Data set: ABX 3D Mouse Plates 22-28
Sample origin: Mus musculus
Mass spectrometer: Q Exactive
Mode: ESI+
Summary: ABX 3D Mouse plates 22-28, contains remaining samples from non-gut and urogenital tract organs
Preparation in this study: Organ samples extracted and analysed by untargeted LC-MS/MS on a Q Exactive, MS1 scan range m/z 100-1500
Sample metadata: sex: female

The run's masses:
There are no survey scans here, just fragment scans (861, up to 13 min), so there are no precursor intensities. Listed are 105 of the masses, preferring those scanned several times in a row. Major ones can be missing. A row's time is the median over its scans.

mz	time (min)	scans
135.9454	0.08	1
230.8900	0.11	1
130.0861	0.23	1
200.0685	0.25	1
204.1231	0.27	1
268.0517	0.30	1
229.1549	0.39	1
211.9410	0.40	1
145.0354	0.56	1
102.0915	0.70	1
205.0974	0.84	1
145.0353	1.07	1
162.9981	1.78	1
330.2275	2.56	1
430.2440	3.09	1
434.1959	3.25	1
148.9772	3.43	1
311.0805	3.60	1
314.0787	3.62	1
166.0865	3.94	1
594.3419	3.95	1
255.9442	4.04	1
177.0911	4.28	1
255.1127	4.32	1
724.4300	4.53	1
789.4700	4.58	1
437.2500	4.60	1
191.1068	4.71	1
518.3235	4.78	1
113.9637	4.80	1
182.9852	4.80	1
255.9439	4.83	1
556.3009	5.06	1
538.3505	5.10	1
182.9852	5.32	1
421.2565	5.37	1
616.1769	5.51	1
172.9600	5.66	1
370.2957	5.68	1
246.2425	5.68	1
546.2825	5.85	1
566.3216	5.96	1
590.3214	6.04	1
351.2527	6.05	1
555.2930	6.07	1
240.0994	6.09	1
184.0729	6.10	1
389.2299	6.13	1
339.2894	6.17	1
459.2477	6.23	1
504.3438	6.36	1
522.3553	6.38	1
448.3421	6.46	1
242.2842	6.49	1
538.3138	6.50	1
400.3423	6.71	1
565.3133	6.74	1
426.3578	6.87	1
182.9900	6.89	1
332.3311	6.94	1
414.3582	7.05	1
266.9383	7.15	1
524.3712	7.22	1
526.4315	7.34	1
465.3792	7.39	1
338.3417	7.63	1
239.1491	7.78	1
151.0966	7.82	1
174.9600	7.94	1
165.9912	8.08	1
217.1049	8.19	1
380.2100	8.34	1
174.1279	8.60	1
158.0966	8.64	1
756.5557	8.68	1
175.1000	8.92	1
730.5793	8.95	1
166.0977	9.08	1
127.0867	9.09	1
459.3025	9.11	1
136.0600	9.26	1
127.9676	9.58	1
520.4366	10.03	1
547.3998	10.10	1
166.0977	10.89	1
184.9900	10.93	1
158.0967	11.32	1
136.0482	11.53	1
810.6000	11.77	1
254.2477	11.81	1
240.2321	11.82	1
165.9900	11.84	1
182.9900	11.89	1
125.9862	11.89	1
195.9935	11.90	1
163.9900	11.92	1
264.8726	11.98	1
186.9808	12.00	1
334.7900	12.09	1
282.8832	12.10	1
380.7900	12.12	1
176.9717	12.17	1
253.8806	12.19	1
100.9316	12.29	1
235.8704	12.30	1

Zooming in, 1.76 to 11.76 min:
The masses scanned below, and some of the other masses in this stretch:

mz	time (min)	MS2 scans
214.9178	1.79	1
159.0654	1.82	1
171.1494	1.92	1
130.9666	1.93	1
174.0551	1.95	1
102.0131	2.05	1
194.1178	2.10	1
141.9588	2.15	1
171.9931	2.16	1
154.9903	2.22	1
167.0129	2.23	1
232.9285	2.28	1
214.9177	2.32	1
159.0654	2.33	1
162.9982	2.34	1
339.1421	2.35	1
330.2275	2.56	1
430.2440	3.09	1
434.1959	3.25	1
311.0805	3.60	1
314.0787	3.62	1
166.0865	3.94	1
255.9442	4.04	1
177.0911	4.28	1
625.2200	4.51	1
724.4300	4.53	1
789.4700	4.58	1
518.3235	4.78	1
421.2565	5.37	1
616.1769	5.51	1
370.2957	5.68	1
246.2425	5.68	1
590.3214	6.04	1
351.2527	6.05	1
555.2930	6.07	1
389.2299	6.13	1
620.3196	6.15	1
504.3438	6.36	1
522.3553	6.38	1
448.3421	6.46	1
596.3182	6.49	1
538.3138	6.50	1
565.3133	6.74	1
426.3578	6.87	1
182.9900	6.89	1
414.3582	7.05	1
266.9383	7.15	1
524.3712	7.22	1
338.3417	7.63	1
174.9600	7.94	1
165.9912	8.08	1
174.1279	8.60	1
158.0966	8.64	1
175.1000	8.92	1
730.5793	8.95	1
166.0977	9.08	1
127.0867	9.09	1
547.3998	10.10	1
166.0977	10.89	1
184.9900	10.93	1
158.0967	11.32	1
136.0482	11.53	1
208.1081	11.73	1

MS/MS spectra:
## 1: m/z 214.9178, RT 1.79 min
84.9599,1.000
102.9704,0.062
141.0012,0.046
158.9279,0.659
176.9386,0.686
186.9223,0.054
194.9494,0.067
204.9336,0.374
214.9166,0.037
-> Reads as inorganic or metal-containing ion.

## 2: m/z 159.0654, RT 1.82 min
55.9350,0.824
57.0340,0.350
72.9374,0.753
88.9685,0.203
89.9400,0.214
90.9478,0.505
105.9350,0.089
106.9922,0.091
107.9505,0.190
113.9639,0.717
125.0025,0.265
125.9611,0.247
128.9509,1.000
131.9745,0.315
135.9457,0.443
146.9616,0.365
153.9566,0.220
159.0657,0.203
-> Best ion formula, uncertain: C7H11O4+. This scan alone may not settle the call. Some main peaks are unassigned, so the spectrum may be mixed.

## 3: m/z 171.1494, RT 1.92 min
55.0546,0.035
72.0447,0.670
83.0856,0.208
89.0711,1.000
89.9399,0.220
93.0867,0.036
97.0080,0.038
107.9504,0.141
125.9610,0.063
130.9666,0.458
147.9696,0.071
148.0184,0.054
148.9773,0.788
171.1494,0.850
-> [M+H]+ of C9H18N2O; best candidate, uncertain: 3-Cyclohexyl-1,1-dimethylurea, CN(C)C(=O)NC1CCCCC1.
Chance of each structure for C9H18N2O [M+H]+:
- 3-Cyclohexyl-1,1-dimethylurea, CN(C)C(=O)NC1CCCCC1 (60%)
- something else (40%)
Fragment ions:
- 72.0447 = C3H6NO+ loss of C6H13N
- 83.0856 = C6H11+ loss of C3H8N2O
- 89.0711 = C3H9N2O+ loss of C6H10
- 171.1494 = C9H19N2O+ (precursor)

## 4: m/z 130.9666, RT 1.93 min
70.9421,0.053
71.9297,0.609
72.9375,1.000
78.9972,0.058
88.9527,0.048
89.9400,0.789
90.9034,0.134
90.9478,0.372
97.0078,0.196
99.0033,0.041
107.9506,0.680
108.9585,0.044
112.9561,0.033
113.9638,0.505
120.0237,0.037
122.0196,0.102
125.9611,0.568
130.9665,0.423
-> Likely iron adduct ion: FeC2H5NO2+.

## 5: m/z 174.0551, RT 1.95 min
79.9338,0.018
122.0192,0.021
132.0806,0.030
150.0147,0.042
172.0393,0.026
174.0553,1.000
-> Best ion formula, uncertain: C10H8NO2+.

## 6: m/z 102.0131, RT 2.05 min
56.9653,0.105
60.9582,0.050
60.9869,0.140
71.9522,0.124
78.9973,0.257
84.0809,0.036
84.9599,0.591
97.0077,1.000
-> Reads as inorganic or metal-containing ion.

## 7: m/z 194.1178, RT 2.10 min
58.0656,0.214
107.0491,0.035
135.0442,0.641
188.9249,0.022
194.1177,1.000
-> [M]+ of C11H16NO2; best candidate, uncertain: (4-carboxyphenyl)methyl-trimethylazanium, C[N+](C)(C)Cc1ccc(C(=O)O)cc1.
Chance of each structure for C11H16NO2 [M]+:
- (4-carboxyphenyl)methyl-trimethylazanium, C[N+](C)(C)Cc1ccc(C(=O)O)cc1 (58%)
- (3-carboxyphenyl)methyl-trimethylazanium, C[N+](C)(C)Cc1cccc(C(=O)O)c1 (6%)
- something else (36%)
Fragment ions:
- 58.0656 = C3H8N+ loss of C8H8O2
- 107.0491 = C7H7O+ loss of C4H9NO
- 135.0442 = C8H7O2+ loss of C3H9N
- 194.1177 = C11H16NO2+ (precursor)

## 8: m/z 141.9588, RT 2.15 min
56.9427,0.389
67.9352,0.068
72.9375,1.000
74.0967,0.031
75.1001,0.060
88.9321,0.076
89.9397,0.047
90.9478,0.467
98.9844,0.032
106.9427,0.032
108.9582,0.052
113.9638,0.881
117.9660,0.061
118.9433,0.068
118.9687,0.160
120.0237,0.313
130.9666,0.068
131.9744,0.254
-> Reads as inorganic or metal-containing ion.

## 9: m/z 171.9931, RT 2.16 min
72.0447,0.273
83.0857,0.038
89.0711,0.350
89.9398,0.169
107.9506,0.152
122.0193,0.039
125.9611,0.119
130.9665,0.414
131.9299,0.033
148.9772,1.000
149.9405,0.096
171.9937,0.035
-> Reads as inorganic or metal-containing ion.

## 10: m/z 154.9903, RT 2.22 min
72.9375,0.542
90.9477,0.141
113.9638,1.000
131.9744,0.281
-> Reads as inorganic or metal-containing ion.

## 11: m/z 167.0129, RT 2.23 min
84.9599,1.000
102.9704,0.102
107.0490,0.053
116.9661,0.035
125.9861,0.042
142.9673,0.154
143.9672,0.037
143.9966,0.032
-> Reads as inorganic or metal-containing ion.

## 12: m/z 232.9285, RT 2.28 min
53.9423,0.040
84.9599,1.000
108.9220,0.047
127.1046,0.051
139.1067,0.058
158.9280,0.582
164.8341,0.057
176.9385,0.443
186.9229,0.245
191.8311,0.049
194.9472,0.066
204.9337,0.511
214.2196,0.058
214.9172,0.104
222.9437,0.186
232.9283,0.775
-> Reads as inorganic or metal-containing ion.

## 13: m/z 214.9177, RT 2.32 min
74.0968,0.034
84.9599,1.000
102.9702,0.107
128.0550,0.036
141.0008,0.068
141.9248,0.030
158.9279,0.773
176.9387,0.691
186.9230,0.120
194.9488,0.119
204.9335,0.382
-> Reads as inorganic or metal-containing ion.

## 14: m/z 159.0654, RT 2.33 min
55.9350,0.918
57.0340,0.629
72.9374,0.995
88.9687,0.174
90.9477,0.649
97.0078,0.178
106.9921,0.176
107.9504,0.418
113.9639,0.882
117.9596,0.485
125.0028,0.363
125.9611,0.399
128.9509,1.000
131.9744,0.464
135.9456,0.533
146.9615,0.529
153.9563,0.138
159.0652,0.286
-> Best ion formula, uncertain: C7H11O4+. This scan alone may not settle the call. Some main peaks are unassigned, so the spectrum may be mixed.

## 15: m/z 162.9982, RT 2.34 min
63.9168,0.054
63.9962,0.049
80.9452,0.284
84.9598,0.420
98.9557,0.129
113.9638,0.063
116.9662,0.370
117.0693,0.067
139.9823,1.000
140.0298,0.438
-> Reads as inorganic or metal-containing ion.

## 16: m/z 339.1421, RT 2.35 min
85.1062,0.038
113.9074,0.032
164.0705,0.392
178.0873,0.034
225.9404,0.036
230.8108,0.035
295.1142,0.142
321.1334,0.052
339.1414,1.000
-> Best ion formula, uncertain: C15H24NaO7+. This scan alone may not settle the call.

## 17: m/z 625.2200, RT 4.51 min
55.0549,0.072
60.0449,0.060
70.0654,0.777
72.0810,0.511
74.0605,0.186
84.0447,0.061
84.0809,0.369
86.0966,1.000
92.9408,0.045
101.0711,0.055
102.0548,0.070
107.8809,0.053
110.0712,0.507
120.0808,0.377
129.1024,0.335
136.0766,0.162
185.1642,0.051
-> Formula candidates: C23H37N4O16+ 0.55. If right, neutral C23H36N4O16, [M+H]+. Under C23H37N4O16+: peaks explained: 185.1642 C10H21N2O+, 136.0766 C8H10NO+, 129.1024 C6H13N2O+, 120.0808 C8H10N+, 110.0712 C5H8N3+, 102.0548 C4H8NO2+, 101.0711 C4H9N2O+, 86.0966 C5H12N+, 84.0809 C5H10N+, 84.0447 C4H6NO+, 74.0605 C3H8NO+, 72.0810 C4H10N+, 70.0654 C4H8N+, 60.0449 C2H6NO+, 55.0549 C4H7+.

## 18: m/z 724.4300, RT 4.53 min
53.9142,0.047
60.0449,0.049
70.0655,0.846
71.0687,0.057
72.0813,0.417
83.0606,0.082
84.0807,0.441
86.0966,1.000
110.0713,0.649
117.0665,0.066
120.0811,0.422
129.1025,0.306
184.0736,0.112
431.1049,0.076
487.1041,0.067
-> Low-mass fragments fit 129.1025 C6H13N2O+, 120.0811 C8H10N+, 117.0665 C4H9N2O2+, 110.0713 C5H8N3+, 86.0966 C5H12N+, 84.0807 C5H10N+, 83.0606 C4H7N2+, 72.0813 C4H10N+, 70.0655 C4H8N+.

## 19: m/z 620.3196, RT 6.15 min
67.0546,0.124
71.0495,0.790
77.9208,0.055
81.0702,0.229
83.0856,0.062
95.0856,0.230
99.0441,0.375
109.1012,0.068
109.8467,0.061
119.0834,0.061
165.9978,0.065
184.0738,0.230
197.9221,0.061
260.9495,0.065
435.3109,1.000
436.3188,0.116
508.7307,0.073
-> Best ion formula, uncertain: C29H51NO11P+. Another ion of the same compound would help confirm this.
Fragment ions:
- 67.0546 = C5H7+
- 71.0495 = C4H7O+
- 81.0702 = C6H9+
- 83.0856 = C6H11+
- 95.0856 = C7H11+
- 99.0441 = C5H7O2+
- 109.1012 = C8H13+
- 165.9978 = C3H4NO7+
- 184.0738 = C5H15NO4P+
- 435.3109 = C26H43O5+ loss of C3H8NO6P
- 436.3188 = C22H47NO5P+ loss of C7H4O6

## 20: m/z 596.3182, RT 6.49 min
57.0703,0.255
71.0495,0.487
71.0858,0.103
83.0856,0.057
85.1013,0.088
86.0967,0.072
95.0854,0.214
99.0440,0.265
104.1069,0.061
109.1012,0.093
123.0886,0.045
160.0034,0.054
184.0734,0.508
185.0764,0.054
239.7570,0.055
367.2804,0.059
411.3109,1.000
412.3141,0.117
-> A weak lead: PS 21:1;O, C27H50NO11P, [M+H]+.
Fragment ions:
- 57.0703 = C4H9+
- 71.0495 = C4H7O+
- 71.0858 = C5H11+
- 83.0856 = C6H11+
- 85.1013 = C6H13+
- 86.0967 = C5H12N+
- 95.0854 = C7H11+
- 99.0440 = C5H7O2+
- 104.1069 = C5H14NO+
- 109.1012 = C8H13+
- 184.0734 = C5H15NO4P+
- 411.3109 = C24H43O5+ loss of C3H8NO6P

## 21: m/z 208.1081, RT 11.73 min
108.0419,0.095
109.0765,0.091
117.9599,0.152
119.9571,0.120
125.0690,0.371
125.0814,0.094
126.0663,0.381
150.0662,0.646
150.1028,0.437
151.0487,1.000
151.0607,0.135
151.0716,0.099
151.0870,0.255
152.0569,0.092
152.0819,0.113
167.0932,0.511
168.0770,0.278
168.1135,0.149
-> Ion formula C10H14N3O2+; adduct and structure open. Another ion of the same compound would help confirm this.

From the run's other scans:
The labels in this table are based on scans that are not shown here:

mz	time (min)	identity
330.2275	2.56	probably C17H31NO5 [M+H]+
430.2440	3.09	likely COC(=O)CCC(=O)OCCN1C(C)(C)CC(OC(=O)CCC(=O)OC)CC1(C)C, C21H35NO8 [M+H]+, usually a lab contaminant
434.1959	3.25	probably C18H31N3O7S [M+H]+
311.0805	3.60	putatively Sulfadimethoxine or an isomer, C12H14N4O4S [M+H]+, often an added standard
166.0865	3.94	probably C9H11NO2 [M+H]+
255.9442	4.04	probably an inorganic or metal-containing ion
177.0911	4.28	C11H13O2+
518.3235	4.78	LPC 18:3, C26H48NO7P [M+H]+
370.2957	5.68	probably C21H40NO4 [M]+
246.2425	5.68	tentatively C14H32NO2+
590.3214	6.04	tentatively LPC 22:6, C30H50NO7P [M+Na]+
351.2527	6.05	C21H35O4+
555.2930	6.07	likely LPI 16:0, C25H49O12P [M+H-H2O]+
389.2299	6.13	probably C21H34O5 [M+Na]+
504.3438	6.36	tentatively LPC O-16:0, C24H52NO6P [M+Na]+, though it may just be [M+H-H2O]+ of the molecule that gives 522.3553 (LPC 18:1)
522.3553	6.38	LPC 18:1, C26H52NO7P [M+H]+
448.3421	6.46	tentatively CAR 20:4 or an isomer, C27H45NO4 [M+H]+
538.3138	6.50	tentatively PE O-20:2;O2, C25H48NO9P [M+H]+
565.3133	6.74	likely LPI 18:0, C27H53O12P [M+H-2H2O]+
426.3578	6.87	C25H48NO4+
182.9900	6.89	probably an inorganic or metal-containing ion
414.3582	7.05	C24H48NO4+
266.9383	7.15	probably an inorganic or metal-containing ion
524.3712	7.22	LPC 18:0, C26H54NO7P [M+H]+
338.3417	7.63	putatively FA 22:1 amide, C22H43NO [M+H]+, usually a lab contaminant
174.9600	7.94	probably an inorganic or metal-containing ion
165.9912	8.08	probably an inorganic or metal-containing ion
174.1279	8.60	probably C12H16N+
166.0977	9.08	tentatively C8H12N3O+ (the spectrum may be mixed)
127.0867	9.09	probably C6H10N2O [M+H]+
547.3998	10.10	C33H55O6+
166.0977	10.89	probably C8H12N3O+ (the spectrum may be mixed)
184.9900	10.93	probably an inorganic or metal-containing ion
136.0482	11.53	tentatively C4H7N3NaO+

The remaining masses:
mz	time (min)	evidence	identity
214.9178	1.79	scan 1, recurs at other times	probably an inorganic or metal-containing ion (perhaps background, or a peak's tail)
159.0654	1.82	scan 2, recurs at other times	tentatively C7H11O4+ (the spectrum may be mixed) (perhaps background, or a peak's tail)
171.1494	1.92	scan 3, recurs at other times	tentatively 3-Cyclohexyl-1,1-dimethylurea, C9H18N2O [M+H]+ (perhaps background, or a peak's tail)
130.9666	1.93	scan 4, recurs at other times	probably an iron adduct ion (perhaps background, or a peak's tail)
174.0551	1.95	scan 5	tentatively C10H8NO2+
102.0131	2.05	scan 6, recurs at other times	probably an inorganic or metal-containing ion (perhaps background, or a peak's tail)
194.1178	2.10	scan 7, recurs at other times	tentatively (4-carboxyphenyl)methyl-trimethylazanium, C11H16NO2 [M]+, usually a lab contaminant (perhaps background, or a peak's tail)
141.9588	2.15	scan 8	probably an inorganic or metal-containing ion
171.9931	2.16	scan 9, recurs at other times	probably an inorganic or metal-containing ion (perhaps background, or a peak's tail)
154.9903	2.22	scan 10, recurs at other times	probably an inorganic or metal-containing ion (perhaps background, or a peak's tail)
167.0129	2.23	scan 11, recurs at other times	probably an inorganic or metal-containing ion (perhaps background, or a peak's tail)
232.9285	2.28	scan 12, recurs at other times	probably an inorganic or metal-containing ion (perhaps background, or a peak's tail)
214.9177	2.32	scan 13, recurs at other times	probably an inorganic or metal-containing ion (perhaps background, or a peak's tail)
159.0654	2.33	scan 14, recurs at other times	tentatively C7H11O4+ (the spectrum may be mixed) (perhaps background, or a peak's tail)
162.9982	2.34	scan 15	probably an inorganic or metal-containing ion
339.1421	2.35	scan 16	tentatively C15H24NaO7+
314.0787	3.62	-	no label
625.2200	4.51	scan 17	no label
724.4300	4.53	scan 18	no label
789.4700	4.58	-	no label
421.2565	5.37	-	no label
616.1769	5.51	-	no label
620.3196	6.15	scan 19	tentatively C29H51NO11P+
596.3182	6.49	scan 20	tentatively PS 21:1;O, C27H50NO11P [M+H]+
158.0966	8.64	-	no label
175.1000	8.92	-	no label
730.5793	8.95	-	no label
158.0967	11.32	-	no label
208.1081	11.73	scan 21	probably C10H14N3O2+